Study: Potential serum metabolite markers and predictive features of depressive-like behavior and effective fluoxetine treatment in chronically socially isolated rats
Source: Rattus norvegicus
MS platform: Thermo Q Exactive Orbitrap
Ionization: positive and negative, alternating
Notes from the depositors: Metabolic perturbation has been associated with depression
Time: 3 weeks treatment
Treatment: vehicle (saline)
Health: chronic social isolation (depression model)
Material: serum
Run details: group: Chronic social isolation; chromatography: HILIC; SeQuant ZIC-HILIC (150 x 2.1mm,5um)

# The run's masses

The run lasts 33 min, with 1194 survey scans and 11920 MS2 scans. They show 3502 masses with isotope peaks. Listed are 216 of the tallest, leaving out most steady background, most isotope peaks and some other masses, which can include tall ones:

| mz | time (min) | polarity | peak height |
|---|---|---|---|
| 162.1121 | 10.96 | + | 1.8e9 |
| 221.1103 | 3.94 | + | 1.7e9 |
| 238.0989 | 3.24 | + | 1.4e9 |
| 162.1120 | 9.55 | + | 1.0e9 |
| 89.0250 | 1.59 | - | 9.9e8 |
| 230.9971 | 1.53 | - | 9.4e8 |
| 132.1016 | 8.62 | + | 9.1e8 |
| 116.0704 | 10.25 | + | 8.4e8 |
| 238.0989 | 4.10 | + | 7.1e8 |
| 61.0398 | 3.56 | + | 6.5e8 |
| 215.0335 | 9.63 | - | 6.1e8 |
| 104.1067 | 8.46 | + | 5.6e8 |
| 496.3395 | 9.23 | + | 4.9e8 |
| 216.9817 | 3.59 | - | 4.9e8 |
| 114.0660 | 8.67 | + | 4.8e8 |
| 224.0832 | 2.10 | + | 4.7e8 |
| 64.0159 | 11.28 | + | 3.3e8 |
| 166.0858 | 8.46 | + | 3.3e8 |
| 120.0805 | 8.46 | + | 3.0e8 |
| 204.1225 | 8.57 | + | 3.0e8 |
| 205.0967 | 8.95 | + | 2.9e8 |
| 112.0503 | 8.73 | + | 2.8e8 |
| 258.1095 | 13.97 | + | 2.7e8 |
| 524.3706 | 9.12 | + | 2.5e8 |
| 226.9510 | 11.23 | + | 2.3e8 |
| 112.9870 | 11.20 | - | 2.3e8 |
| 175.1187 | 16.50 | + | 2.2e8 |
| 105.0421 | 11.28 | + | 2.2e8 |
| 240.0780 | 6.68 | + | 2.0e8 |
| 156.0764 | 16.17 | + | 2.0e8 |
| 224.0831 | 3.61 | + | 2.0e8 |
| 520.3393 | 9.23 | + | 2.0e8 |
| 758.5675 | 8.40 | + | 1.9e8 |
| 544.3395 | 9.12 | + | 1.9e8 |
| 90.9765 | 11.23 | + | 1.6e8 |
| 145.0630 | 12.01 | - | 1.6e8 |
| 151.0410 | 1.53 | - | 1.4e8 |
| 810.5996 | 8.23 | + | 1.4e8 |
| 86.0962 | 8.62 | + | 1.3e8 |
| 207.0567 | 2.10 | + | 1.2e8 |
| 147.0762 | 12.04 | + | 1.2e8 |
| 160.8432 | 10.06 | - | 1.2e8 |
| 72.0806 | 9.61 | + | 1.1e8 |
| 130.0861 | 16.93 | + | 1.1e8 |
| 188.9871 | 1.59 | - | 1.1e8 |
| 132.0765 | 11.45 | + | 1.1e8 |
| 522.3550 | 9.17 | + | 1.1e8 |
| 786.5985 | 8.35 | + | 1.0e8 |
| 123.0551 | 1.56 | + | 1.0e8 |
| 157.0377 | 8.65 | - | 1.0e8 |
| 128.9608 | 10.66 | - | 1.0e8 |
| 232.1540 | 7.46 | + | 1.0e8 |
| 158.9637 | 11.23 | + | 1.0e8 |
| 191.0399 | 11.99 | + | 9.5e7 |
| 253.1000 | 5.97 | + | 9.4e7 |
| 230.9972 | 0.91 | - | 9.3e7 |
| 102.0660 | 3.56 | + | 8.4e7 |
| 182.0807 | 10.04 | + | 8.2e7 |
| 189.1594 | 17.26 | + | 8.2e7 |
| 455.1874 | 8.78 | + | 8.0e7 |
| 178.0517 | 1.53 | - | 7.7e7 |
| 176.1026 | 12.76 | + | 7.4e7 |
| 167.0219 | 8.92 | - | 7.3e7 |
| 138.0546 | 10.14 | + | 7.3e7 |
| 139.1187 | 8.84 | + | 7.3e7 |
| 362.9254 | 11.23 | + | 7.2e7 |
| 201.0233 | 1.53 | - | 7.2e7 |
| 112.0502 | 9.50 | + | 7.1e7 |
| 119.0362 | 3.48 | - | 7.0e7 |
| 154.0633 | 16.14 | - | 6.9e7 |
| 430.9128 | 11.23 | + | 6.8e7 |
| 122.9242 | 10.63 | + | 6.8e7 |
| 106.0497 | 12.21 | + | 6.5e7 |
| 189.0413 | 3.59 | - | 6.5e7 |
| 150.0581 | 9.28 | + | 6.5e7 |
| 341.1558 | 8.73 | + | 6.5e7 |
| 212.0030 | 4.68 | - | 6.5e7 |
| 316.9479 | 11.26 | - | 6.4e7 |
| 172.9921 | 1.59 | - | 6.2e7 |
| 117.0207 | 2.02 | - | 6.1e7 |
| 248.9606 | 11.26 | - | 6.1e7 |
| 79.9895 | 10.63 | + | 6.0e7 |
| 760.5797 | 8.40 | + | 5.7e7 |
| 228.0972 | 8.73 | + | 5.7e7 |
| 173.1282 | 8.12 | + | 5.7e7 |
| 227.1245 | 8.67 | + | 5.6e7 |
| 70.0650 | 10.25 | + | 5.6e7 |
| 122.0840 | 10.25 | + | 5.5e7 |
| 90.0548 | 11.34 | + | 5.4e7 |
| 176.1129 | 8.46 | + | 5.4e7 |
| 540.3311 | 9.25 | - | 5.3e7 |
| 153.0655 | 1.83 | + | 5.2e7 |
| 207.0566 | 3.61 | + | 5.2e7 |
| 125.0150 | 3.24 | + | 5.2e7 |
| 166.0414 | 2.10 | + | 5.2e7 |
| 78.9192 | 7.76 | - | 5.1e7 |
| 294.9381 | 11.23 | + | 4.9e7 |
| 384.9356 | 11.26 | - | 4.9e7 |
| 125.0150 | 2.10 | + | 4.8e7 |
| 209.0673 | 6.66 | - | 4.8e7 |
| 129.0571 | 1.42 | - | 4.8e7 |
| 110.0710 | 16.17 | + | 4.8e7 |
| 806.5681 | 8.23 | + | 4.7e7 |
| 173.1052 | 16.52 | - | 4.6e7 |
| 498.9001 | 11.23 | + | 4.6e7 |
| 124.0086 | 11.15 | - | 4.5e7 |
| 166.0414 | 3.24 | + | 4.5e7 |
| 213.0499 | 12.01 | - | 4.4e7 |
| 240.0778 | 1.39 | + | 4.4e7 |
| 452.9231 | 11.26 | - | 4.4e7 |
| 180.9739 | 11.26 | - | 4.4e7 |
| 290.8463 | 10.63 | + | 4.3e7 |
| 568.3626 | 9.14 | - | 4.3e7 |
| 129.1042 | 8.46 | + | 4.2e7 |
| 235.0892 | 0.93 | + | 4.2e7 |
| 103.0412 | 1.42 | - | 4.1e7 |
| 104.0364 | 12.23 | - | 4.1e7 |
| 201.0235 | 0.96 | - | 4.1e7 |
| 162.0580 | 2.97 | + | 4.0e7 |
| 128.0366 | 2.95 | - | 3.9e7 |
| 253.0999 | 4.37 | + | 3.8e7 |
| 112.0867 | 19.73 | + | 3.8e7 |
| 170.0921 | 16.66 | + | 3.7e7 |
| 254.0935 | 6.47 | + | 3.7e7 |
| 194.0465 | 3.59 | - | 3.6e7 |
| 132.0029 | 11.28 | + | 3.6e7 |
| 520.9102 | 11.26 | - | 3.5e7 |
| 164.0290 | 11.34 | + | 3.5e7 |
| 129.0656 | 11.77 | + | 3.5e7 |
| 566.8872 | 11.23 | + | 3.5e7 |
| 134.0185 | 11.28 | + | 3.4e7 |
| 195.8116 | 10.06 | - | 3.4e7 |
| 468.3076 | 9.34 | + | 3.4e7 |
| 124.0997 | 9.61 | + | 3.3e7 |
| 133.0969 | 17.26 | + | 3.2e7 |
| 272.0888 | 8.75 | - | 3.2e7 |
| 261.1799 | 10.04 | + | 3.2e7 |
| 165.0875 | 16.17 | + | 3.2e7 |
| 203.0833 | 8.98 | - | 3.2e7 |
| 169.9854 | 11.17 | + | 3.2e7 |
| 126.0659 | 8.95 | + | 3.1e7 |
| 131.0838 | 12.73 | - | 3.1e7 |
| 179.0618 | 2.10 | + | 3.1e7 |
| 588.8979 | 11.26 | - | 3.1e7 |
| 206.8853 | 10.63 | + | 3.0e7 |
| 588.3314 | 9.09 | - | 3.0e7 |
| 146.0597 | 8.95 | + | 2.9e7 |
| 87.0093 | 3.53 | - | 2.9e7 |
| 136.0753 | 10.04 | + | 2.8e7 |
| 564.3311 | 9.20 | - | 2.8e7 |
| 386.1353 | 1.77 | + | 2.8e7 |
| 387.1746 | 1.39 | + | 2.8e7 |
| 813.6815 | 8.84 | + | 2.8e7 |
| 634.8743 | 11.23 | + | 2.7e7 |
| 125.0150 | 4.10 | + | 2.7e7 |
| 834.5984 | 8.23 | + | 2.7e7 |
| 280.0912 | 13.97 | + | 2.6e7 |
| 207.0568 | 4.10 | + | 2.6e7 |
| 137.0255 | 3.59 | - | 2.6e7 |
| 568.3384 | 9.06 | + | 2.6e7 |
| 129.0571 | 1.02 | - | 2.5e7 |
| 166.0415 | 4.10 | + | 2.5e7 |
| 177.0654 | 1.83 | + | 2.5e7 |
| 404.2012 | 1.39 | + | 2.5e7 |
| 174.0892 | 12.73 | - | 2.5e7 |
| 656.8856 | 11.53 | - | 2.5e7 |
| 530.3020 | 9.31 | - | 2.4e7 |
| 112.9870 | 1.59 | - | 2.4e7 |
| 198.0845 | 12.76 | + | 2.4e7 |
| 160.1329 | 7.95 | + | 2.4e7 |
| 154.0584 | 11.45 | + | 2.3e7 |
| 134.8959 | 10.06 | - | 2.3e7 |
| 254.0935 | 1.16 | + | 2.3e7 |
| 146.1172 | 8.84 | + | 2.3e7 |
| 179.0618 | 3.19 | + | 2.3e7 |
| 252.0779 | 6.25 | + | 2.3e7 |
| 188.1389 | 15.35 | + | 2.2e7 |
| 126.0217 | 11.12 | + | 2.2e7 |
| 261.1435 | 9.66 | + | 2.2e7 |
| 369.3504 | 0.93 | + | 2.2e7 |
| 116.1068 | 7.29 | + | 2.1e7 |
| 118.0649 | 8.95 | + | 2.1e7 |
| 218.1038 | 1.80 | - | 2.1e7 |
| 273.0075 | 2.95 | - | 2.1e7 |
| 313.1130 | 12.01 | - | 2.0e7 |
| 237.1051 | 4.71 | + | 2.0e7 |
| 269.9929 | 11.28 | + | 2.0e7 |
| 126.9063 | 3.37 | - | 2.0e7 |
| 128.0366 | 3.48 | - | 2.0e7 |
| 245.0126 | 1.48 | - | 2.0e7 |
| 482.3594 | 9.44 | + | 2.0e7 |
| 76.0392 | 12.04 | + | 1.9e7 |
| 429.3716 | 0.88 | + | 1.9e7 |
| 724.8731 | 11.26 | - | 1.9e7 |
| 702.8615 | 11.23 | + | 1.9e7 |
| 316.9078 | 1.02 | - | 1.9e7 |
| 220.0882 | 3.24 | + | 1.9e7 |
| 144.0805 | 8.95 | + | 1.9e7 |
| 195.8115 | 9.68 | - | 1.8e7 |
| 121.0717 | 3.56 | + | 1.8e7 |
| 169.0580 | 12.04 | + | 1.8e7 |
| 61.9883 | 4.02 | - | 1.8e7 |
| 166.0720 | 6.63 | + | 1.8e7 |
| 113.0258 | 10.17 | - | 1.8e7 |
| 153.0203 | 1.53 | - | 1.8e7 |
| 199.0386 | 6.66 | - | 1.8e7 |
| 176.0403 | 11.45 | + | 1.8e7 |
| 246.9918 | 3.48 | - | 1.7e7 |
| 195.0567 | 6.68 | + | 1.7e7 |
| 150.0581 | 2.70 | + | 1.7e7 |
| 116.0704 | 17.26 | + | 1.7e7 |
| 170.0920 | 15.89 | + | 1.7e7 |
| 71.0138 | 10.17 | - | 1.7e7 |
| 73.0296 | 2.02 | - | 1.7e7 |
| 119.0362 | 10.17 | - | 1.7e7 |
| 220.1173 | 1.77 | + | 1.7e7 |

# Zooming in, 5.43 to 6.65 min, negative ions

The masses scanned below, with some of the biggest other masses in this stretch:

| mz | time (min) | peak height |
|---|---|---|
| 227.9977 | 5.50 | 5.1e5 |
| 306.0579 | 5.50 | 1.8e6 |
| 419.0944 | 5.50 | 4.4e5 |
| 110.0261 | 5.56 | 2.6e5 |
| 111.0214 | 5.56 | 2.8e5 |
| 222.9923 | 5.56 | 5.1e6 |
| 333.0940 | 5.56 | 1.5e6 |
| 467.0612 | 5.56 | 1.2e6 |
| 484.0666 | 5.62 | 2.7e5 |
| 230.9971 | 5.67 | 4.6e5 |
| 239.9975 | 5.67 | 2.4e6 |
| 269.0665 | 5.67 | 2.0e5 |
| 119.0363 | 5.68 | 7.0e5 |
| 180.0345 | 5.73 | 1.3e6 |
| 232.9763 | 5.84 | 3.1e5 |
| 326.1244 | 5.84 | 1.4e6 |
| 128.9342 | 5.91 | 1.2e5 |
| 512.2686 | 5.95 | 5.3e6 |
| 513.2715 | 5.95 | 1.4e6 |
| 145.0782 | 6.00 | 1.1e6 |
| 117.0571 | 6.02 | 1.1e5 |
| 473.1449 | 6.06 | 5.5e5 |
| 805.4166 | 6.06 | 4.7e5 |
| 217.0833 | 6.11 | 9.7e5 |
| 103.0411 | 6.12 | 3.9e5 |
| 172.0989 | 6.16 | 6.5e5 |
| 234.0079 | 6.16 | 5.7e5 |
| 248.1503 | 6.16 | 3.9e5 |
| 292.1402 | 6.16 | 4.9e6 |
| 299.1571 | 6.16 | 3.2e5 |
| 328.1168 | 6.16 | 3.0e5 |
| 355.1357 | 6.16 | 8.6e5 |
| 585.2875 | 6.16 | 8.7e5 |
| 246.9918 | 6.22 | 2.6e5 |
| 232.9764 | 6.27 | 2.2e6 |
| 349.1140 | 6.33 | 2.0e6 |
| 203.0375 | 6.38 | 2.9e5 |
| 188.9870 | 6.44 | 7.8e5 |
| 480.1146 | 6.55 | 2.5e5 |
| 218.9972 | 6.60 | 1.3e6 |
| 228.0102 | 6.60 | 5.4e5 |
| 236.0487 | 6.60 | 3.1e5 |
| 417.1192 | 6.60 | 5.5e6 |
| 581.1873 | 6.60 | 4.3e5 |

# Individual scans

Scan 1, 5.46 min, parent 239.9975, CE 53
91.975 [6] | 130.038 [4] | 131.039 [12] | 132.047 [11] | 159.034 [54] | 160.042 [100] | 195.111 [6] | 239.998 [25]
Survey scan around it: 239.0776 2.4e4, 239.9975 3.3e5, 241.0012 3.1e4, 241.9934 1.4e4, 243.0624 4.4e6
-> Tentative composition C9H6NO5S-.

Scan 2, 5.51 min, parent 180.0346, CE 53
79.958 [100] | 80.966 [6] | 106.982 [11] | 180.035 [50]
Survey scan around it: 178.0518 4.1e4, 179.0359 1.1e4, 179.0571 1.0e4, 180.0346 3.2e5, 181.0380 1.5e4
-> Ion C5H10NO4S-, likely [M-H]- of C5H11NO4S; structure open.
Possible structures for C5H11NO4S [M-H]- (probability):
  18% Acamprosate, CC(=O)NCCCS(=O)(=O)O
  10% 2-(propanoylamino)ethanesulfonic acid, CCC(=O)NCCS(=O)(=O)O
  5% 2-(2-oxopropylamino)ethanesulfonic acid, CC(=O)CNCCS(=O)(=O)O
  67% other

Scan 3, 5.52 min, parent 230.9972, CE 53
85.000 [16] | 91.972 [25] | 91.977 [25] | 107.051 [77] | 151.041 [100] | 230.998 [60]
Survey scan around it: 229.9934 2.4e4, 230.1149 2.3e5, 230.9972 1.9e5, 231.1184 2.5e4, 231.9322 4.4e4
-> Ion C8H7O6S-, likely [M-H]- of C8H8O6S; structure open. A better scan would help confirm this.
Possible structures for C8H8O6S [M-H]- (probability):
  40% 2-[4-(sulfooxy)phenyl]acetic acid, O=C(O)Cc1ccc(OS(=O)(=O)O)cc1
  60% other

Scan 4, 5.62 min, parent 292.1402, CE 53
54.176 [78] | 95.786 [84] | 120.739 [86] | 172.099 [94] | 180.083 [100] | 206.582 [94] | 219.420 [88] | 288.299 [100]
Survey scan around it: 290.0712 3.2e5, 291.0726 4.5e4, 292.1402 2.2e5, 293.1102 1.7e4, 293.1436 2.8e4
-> Tentative composition C12H22NO7-. A better scan would help confirm this. Some main peaks are unassigned, so the spectrum may be mixed.

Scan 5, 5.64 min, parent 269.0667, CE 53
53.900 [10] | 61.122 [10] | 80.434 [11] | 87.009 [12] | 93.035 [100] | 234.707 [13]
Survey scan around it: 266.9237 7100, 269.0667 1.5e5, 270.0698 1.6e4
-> Ion formula C12H13O7-; adduct and structure open. A better scan would help confirm this.

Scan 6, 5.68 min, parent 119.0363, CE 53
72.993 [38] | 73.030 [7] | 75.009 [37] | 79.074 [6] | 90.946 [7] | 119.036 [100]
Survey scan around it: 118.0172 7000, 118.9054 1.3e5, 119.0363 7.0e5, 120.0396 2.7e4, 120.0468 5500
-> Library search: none. No confident formula.

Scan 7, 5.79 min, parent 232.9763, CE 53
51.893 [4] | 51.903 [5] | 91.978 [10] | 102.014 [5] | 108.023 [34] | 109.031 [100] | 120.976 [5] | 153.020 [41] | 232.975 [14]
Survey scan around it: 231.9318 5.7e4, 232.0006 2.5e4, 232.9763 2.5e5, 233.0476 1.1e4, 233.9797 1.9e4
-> Ion formula C7H5O7S-; adduct and structure open. Class: Organic sulfuric acids and derivatives.

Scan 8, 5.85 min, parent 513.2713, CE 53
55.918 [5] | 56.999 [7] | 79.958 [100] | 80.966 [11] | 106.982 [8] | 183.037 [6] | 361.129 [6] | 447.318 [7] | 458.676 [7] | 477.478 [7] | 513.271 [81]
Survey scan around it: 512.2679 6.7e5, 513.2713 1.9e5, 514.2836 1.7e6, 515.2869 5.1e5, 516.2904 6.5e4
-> Ion C26H42NO7S-, likely [M-H]- of C26H43NO7S; structure open. Class: Steroids and steroid derivatives. The selected precursor is its M+1 isotope peak.

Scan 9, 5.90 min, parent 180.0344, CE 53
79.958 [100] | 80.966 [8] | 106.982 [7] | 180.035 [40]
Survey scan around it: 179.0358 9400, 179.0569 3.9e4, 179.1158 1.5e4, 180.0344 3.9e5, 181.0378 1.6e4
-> Ion C5H10NO4S-, likely [M-H]- of C5H11NO4S; structure open.
Possible structures for C5H11NO4S [M-H]- (probability):
  18% Acamprosate, CC(=O)NCCCS(=O)(=O)O
  10% 2-(propanoylamino)ethanesulfonic acid, CCC(=O)NCCS(=O)(=O)O
  5% 2-(2-oxopropylamino)ethanesulfonic acid, CC(=O)CNCCS(=O)(=O)O
  67% other

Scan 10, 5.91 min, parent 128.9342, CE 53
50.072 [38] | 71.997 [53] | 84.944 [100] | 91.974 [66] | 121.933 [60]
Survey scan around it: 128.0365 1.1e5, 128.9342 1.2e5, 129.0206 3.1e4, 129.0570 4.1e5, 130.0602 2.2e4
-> Reads as inorganic or metal-containing ion. The spectrum may be mixed.

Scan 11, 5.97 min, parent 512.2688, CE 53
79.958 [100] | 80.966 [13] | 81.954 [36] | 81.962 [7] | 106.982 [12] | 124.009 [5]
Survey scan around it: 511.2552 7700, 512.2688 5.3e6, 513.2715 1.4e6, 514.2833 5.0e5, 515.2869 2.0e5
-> Ion C26H42NO7S-, likely [M-H]- of C26H43NO7S; structure open. Class: Steroids and steroid derivatives.
Possible structures for C26H43NO7S [M-H]- (probability):
  15% CC(C=CC(=O)NCCS(=O)(=O)O)C1CCC2C3C(O)C(O)C4CC(O)CCC4(C)C3CCC12C
  3% CC(CCC(=O)NCCS(=O)(=O)O)C1CCC2C3C(O)C=C4CC(O)CCC4(C)C3CC(O)C12C (in silico)
  82% other

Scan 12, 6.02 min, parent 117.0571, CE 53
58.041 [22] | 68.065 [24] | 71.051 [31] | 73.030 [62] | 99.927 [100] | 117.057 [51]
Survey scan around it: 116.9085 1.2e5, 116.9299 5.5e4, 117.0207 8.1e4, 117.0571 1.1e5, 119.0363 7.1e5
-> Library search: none. No confident formula. The spectrum may be mixed.

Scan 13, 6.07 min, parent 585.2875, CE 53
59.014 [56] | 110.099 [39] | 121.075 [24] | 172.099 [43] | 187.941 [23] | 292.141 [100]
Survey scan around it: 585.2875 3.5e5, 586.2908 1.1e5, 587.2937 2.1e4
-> This mass peaks at the same time as that of scan 4, and together they fit one molecule, C12H23NO7, as [M-H]- there and [2M-H]- here. Going by this scan only: The ion at 292.141 would be the monomer if this is a proton-bound dimer. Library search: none. No confident formula.

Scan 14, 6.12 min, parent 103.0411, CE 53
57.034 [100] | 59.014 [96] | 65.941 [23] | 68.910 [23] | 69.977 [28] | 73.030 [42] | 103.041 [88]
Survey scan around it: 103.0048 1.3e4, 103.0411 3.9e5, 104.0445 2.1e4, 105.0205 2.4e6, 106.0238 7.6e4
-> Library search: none. No confident formula.

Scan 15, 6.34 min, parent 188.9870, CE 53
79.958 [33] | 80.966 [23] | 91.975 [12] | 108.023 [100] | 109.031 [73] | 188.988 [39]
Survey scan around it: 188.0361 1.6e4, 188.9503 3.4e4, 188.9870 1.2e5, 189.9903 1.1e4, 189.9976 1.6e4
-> Ion formula C6H5O5S-; adduct and structure open. Class: Benzene and substituted derivatives.

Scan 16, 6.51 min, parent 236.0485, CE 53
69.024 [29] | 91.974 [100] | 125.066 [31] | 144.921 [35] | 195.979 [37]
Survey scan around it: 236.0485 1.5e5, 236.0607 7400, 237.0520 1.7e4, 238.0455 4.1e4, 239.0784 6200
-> Reads as inorganic or metal-containing ion.

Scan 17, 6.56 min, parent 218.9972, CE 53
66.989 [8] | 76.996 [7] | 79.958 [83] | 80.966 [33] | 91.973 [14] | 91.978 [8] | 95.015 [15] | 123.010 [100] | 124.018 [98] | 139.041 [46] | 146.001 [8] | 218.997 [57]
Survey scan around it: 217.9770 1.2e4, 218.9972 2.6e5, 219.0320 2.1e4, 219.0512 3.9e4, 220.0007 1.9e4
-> Ion C7H7O6S-, likely [M-H]- of C7H8O6S; structure open. Class: Organic sulfuric acids and derivatives.
Possible structures for C7H8O6S [M-H]- (probability):
  14% (4-hydroxy-2-methoxyphenyl) hydrogen sulfate, COc1cc(O)ccc1OS(=O)(=O)O
  9% COc1cc(OS(=O)(=O)O)ccc1O (in silico)
  77% other

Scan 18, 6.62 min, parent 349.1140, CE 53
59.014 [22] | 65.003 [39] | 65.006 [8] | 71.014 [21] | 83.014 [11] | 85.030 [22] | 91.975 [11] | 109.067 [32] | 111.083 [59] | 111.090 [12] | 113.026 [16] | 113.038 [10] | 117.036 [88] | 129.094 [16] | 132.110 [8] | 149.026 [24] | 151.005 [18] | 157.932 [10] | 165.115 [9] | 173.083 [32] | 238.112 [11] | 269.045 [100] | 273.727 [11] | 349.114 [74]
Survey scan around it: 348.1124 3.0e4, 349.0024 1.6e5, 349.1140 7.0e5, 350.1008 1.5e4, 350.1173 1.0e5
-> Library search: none. No confident formula. Mass differences fit C6H8O6 to 173.083.

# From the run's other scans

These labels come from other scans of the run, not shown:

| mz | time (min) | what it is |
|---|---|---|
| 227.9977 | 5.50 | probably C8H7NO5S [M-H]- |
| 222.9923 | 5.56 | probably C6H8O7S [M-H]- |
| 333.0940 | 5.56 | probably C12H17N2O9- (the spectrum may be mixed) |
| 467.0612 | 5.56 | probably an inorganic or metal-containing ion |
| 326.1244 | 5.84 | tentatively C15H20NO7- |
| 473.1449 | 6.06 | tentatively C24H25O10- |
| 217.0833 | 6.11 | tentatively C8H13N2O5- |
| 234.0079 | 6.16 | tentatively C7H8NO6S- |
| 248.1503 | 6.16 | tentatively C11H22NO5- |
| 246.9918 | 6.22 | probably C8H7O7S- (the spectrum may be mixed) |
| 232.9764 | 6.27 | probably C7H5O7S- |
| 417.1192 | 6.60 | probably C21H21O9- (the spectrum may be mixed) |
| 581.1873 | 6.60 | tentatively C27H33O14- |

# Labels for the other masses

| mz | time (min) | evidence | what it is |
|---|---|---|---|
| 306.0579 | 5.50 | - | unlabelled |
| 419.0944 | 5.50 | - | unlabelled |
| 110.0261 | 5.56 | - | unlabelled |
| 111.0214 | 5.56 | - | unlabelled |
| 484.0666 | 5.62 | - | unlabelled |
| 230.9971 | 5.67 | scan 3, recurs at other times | probably C8H8O6S [M-H]- (perhaps background, or a peak's tail) |
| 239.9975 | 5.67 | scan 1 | tentatively C9H6NO5S- |
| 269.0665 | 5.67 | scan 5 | probably C12H13O7- |
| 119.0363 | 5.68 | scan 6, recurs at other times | unlabelled (perhaps background, or a peak's tail) |
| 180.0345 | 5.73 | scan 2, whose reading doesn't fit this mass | unlabelled |
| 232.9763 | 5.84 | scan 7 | C7H5O7S- |
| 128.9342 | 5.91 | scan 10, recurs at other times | probably an inorganic or metal-containing ion (perhaps background, or a peak's tail) |
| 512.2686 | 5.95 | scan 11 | probably C26H43NO7S [M-H]- |
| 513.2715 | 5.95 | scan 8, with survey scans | probably an isotope peak of 512.2686 |
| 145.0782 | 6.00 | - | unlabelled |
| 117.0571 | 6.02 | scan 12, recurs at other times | unlabelled (perhaps background, or a peak's tail) |
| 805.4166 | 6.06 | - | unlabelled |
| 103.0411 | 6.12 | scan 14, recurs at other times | unlabelled (perhaps background, or a peak's tail) |
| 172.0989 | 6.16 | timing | probably an in-source fragment of the molecule that gives 292.1402 (tentatively C12H23NO7) |
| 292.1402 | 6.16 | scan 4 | tentatively C12H22NO7- (the spectrum may be mixed), which with 328.1168, 355.1357, 585.2875 and 172.0989 fits [M-H]- of C12H23NO7 |
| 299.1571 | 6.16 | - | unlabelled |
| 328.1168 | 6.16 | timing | probably [M+Cl]- of the molecule that gives 292.1402 (tentatively C12H23NO7) |
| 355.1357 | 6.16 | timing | probably [M+NO3]- of the molecule that gives 292.1402 (tentatively C12H23NO7) |
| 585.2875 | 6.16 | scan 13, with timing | probably [2M-H]- of the molecule that gives 292.1402 (tentatively C12H23NO7) |
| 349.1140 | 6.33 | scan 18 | unlabelled |
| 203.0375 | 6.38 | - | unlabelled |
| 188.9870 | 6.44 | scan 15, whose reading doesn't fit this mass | unlabelled |
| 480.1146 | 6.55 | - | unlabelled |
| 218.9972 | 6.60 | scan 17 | probably C7H8O6S [M-H]- |
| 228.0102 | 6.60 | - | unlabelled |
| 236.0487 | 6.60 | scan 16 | probably an inorganic or metal-containing ion |

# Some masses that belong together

- At 6.16 min, 5 masses probably come from one molecule, C12H23NO7: 292.1402 [M-H]-, 328.1168 [M+Cl]-, 355.1357 [M+NO3]-, 585.2875 [2M-H]- and 172.0989 fragment.